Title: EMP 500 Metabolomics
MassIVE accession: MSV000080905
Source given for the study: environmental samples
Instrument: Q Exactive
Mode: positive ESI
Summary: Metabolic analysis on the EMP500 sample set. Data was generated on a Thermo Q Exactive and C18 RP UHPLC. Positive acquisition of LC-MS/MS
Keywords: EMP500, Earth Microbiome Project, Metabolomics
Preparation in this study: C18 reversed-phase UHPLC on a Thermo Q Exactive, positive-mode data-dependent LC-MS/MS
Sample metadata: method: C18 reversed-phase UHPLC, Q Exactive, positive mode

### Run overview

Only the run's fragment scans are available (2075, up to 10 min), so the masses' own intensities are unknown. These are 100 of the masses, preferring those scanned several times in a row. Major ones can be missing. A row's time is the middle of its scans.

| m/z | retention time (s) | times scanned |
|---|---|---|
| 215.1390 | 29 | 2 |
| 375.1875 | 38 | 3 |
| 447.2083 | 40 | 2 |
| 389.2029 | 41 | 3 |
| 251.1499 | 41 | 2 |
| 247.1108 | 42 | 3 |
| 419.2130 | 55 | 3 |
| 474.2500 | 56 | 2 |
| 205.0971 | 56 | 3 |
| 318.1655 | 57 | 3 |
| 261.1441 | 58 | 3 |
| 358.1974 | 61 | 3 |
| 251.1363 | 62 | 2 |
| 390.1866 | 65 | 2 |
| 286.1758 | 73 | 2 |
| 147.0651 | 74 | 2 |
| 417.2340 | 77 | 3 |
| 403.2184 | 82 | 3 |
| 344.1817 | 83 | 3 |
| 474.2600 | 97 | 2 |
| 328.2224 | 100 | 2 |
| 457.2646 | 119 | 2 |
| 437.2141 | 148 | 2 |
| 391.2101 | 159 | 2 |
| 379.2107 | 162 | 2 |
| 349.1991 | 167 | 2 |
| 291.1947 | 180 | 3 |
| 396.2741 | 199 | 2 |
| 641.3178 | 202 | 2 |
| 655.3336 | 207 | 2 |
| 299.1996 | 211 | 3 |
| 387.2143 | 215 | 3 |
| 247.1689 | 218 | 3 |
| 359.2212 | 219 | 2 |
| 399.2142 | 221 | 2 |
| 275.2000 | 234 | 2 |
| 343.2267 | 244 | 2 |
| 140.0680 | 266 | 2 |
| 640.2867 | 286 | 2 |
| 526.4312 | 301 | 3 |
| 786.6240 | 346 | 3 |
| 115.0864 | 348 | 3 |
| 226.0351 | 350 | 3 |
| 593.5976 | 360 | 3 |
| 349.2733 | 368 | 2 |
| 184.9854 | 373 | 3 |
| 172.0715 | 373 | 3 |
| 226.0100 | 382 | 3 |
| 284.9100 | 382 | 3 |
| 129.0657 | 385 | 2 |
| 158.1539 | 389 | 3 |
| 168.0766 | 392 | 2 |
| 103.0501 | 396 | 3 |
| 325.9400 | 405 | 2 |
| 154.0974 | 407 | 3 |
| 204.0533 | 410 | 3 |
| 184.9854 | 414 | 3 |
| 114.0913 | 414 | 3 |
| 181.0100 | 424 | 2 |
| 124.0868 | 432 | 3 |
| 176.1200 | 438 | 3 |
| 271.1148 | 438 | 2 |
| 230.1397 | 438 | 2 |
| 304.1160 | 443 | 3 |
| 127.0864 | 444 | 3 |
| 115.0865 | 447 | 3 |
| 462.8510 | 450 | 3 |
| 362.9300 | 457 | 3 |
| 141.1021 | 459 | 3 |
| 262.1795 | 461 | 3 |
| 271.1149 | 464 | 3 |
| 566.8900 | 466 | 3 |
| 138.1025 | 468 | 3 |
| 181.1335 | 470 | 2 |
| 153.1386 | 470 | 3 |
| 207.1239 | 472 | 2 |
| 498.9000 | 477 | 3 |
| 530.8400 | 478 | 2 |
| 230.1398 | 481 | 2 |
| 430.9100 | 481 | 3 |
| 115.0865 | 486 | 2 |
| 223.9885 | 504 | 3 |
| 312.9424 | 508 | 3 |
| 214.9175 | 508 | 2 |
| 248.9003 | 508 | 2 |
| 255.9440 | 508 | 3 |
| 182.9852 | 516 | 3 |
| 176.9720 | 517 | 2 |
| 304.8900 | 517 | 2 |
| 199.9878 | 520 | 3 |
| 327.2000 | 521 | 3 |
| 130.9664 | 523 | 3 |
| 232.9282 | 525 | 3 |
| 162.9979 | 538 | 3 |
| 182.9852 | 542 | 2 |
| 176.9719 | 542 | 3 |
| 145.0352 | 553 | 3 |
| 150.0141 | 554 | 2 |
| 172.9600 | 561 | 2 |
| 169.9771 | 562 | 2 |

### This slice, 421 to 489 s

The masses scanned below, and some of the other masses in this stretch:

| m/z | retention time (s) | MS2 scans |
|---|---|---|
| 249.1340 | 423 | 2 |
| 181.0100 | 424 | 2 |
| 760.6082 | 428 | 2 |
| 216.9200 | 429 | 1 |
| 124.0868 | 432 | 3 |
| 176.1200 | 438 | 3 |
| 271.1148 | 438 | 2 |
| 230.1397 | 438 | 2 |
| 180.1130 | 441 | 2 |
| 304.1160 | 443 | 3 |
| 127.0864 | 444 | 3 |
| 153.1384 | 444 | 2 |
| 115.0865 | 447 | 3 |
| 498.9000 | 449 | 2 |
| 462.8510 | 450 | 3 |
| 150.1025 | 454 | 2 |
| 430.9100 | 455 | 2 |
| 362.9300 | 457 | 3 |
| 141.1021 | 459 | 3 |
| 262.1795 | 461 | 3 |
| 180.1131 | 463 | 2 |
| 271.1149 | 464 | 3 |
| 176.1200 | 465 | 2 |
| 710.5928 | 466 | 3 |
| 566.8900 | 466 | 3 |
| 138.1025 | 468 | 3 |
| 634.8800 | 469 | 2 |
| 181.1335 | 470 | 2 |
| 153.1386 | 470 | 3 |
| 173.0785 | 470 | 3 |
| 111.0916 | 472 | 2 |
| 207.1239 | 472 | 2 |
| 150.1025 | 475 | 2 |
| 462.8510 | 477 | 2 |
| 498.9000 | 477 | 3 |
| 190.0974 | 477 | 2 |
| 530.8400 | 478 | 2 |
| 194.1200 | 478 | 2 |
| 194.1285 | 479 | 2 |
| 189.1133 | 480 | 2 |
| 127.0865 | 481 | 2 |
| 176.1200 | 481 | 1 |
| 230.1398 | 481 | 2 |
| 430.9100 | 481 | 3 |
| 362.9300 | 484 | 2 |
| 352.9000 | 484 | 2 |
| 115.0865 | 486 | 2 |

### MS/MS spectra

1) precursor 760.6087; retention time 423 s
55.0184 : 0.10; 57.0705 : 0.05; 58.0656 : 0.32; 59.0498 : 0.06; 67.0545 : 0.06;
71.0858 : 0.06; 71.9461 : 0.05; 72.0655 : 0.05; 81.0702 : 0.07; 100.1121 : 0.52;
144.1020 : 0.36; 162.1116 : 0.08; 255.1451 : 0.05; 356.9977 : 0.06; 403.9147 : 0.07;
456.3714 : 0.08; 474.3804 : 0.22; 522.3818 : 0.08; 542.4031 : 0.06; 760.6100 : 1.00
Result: Small ions: 144.1020 C7H14NO2+, 100.1121 C6H14N+, 81.0702 C6H9+, 71.0858 C5H11+, 67.0545 C5H7+, 59.0498 C3H7O+, 58.0656 C3H8N+, 57.0705 C4H9+, 55.0184 C3H3O+.

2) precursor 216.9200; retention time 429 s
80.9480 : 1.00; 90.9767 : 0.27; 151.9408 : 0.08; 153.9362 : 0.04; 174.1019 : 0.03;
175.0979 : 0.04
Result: Likely inorganic or metal-containing ion. A better scan would help confirm this.

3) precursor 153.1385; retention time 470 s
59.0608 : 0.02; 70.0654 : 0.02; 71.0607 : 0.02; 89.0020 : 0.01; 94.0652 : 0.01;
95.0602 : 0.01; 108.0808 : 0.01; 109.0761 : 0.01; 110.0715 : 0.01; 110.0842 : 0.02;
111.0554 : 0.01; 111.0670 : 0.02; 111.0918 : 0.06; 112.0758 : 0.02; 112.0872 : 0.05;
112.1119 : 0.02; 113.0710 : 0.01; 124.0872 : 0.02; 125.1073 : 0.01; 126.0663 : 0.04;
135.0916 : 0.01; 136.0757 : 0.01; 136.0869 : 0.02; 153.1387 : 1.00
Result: Best ion formula, uncertain: C9H17N2+.

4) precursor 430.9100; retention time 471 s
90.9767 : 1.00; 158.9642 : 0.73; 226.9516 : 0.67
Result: Likely salt cluster ion.

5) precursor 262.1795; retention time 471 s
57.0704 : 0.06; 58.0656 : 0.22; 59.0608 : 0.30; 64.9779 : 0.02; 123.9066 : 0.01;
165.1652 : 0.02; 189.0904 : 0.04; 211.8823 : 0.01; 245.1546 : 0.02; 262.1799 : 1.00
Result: Composition C16H24NO2+; not identified further. A better scan would help confirm this.
Peak formulas, by exact mass:
- 262.1799: C16H24NO2+ precursor
- 245.1546: C16H21O2+ (loss of NH3)
- 189.0904: C12H13O2+ (loss of C4H11N)
- 58.0656: C3H8N+
- 57.0704: C4H9+

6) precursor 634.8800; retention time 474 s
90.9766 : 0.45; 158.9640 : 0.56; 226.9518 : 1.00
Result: Likely salt cluster ion.

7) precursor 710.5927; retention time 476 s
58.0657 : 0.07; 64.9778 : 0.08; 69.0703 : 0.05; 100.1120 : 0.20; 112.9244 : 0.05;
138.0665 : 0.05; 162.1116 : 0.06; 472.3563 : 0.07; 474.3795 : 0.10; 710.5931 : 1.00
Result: Best ion formula, uncertain: C42H80NO7+.
Peak formulas, by exact mass:
- 710.5931: C42H80NO7+ precursor
- 474.3795: C26H52NO6+
- 162.1116: C7H16NO3+
- 100.1120: C6H14N+
- 69.0703: C5H9+
- 58.0657: C3H8N+

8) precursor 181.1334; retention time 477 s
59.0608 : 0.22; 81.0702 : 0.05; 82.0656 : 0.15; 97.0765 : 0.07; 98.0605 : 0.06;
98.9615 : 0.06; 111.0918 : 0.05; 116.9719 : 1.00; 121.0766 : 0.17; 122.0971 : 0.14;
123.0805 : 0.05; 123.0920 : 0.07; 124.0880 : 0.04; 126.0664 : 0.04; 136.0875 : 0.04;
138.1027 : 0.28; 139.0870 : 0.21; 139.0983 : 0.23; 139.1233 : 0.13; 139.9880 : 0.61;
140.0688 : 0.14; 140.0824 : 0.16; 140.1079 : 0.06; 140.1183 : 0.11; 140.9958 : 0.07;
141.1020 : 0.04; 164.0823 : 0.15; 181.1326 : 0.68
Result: Best ion formula, uncertain: C10H17N2O+. This spectrum alone may not be enough to confirm it.

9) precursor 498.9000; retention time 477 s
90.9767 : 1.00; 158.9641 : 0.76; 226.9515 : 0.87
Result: Likely salt cluster ion.

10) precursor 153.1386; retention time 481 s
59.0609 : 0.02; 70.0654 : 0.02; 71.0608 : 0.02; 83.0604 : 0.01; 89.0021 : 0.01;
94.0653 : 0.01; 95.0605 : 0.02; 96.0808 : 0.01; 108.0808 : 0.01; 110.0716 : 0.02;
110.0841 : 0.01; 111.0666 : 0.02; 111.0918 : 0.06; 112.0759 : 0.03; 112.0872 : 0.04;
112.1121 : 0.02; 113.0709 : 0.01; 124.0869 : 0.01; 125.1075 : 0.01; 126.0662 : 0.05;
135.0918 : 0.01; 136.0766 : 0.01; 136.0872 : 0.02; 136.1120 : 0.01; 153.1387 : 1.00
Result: Best ion formula, uncertain: C9H17N2+.

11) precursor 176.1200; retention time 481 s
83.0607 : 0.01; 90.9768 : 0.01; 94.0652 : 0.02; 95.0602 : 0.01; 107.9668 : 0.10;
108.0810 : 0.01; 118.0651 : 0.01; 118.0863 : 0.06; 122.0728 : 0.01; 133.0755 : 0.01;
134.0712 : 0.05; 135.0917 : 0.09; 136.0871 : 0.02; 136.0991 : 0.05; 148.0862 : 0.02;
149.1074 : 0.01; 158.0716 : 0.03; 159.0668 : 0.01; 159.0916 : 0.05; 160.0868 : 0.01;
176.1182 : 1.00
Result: Best ion formula, uncertain: C10H14N3+.
Peak formulas, by exact mass:
- 176.1182: C10H14N3+ precursor
- 160.0868: C9H10N3+ (loss of CH4)
- 159.0916: C10H11N2+ (loss of NH3)
- 149.1074: C9H13N2+ (loss of HCN)
- 148.0862: C8H10N3+ (loss of C2H4)
- 136.0991: C8H12N2+•
- 136.0871: C7H10N3+ (loss of C3H4)
- 135.0917: C8H11N2+ (loss of C2H3N)
- 134.0712: C7H8N3+ (loss of C3H6)
- 133.0755: C8H9N2+ (loss of C2H5N)
- 118.0651: C8H8N+ (loss of C2H6N2)
- 108.0810: C7H10N+ (loss of C3H4N2)
- 95.0602: C5H7N2+ (loss of C5H7N)
- 94.0652: C6H8N+ (loss of C4H6N2)
- 83.0607: C4H7N2+ (loss of C6H7N)

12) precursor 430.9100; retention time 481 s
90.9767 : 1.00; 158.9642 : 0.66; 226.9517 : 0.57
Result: Likely salt cluster ion.

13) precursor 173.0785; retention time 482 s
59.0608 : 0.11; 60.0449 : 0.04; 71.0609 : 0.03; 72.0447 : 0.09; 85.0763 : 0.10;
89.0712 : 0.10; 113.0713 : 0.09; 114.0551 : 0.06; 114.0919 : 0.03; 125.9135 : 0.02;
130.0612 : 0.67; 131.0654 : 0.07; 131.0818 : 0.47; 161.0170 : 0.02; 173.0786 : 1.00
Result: Small ions: 131.0818 C5H11N2O2+, 114.0551 C5H8NO2+, 113.0713 C5H9N2O+.

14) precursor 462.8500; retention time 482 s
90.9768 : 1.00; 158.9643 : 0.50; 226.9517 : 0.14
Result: Likely salt cluster ion: C4H8O10Cl2Na6K+.

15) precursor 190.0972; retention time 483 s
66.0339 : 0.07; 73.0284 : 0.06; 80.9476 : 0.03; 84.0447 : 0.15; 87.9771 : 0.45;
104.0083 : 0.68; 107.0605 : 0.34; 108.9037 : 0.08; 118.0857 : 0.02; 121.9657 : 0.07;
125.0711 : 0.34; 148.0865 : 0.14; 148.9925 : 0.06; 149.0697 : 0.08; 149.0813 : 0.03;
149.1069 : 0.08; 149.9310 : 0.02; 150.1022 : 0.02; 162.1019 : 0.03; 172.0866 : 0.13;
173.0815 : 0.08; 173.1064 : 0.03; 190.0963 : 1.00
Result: Best ion formula, uncertain: C10H12N3O+.

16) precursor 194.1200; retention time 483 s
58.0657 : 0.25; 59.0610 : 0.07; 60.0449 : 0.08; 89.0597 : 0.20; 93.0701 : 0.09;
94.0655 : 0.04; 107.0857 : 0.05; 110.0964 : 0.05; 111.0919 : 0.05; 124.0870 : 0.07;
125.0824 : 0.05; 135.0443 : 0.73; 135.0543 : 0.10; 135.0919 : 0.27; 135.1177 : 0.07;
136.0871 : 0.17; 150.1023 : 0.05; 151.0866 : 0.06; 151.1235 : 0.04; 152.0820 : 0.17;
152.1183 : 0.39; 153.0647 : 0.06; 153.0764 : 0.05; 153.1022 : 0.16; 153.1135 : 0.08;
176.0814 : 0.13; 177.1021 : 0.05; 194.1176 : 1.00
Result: Ion C11H16NO2+, likely [M+H]+ of C11H15NO2; structure open.

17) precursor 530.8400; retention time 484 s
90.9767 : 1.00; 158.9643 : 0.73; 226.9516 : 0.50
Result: Likely salt cluster ion: C5H9O12Cl2Na7K+.

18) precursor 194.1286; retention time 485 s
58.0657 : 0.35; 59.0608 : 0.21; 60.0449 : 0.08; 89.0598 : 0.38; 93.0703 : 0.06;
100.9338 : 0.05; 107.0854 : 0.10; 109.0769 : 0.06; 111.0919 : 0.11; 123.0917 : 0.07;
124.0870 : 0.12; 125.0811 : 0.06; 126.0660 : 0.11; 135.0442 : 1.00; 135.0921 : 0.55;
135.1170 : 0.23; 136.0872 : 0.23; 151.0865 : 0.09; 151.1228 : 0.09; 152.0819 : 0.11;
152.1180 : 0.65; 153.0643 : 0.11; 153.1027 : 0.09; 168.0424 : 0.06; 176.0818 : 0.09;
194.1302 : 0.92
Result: Ion C10H16N3O+, likely [M+H]+ of C10H15N3O; structure open. A better scan would help confirm this.
Peak formulas, by exact mass:
- 194.1302: C10H16N3O+ precursor
- 153.1027: C8H13N2O+ (loss of C2H3N)
- 152.1180: C8H14N3+ (loss of C2H2O)
- 152.0819: C7H10N3O+ (loss of C3H6)
- 151.1228: C9H15N2+ (loss of HNCO)
- 151.0865: C8H11N2O+ (loss of C2H5N)
- 136.0872: C7H10N3+ (loss of C3H6O)
- 135.0921: C8H11N2+ (loss of C2H5NO)
- 126.0660: C5H8N3O+ (loss of C5H8)
- 124.0870: C6H10N3+ (loss of C4H6O)
- 123.0917: C7H11N2+ (loss of C3H5NO)
- 111.0919: C6H11N2+ (loss of C4H5NO)
- 109.0769: C6H9N2+ (loss of C4H7NO)
- 107.0854: C8H11+ (loss of C2H5N3O)
- 93.0703: C7H9+ (loss of C3H7N3O)
- 60.0449: C2H6NO+ (loss of C8H10N2)
- 59.0608: C2H7N2+ (loss of C8H9NO)
- 58.0657: C3H8N+ (loss of C7H8N2O)

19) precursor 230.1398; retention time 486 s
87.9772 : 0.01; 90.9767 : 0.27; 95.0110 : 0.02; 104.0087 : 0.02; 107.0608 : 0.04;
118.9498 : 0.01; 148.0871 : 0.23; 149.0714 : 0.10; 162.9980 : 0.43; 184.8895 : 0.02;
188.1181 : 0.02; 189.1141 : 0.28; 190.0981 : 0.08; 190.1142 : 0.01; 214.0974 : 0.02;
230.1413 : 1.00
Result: Best ion formula, uncertain: C12H16N5+.

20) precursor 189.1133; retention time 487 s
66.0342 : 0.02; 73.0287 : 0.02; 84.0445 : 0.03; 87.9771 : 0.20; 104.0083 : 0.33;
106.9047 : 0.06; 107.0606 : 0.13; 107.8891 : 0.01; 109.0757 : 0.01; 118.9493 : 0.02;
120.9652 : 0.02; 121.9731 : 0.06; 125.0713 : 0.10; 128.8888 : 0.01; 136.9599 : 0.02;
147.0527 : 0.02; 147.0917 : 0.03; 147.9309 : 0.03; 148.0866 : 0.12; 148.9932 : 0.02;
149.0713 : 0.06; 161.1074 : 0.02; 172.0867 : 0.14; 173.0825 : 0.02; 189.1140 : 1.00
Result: Best ion formula, uncertain: C10H13N4+. Possibly formed in the source.

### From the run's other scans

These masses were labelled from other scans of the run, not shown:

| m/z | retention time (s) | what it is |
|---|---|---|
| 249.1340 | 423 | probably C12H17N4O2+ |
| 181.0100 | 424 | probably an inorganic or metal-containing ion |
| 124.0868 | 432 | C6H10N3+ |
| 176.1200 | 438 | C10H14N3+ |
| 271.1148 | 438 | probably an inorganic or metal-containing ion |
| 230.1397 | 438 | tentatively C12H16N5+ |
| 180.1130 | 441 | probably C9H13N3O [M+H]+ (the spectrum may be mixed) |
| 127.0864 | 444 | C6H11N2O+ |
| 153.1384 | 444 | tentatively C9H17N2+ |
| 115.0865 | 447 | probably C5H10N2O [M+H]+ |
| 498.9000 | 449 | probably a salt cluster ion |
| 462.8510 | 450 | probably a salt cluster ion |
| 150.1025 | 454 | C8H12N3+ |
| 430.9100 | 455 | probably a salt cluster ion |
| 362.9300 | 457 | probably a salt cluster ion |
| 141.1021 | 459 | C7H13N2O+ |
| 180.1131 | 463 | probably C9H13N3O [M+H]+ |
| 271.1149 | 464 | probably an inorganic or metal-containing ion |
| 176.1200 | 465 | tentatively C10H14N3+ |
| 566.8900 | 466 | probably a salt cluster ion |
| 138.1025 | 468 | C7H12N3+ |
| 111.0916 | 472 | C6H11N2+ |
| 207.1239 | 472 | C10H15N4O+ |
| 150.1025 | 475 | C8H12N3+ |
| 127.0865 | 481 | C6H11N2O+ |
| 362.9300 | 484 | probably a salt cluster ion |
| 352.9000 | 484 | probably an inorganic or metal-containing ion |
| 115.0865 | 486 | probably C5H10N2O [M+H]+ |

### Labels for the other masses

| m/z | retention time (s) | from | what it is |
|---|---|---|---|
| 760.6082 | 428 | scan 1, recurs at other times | unknown (perhaps background, or a peak's tail) |
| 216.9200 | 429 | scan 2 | probably an inorganic or metal-containing ion |
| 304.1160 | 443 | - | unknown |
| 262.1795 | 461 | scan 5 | probably C16H24NO2+ |
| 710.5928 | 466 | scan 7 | tentatively C42H80NO7+ |
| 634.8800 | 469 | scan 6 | probably a salt cluster ion |
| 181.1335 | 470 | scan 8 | tentatively C10H17N2O+ |
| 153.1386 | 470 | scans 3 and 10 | tentatively C9H17N2+ |
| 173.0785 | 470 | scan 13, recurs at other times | unknown (perhaps background, or a peak's tail) |
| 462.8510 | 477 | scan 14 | probably a salt cluster ion |
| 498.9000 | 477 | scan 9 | probably a salt cluster ion |
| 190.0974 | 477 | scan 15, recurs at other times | tentatively C10H12N3O+ (perhaps background, or a peak's tail) |
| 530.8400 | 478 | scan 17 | probably a salt cluster ion |
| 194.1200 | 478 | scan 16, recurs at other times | probably C11H15NO2 [M+H]+ (perhaps background, or a peak's tail) |
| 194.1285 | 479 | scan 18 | probably C10H15N3O [M+H]+ |
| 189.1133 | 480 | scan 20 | tentatively C10H13N4+ |
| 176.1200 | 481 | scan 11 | tentatively C10H14N3+ |
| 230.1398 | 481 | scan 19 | tentatively C12H16N5+ |
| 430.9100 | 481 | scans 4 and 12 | probably a salt cluster ion |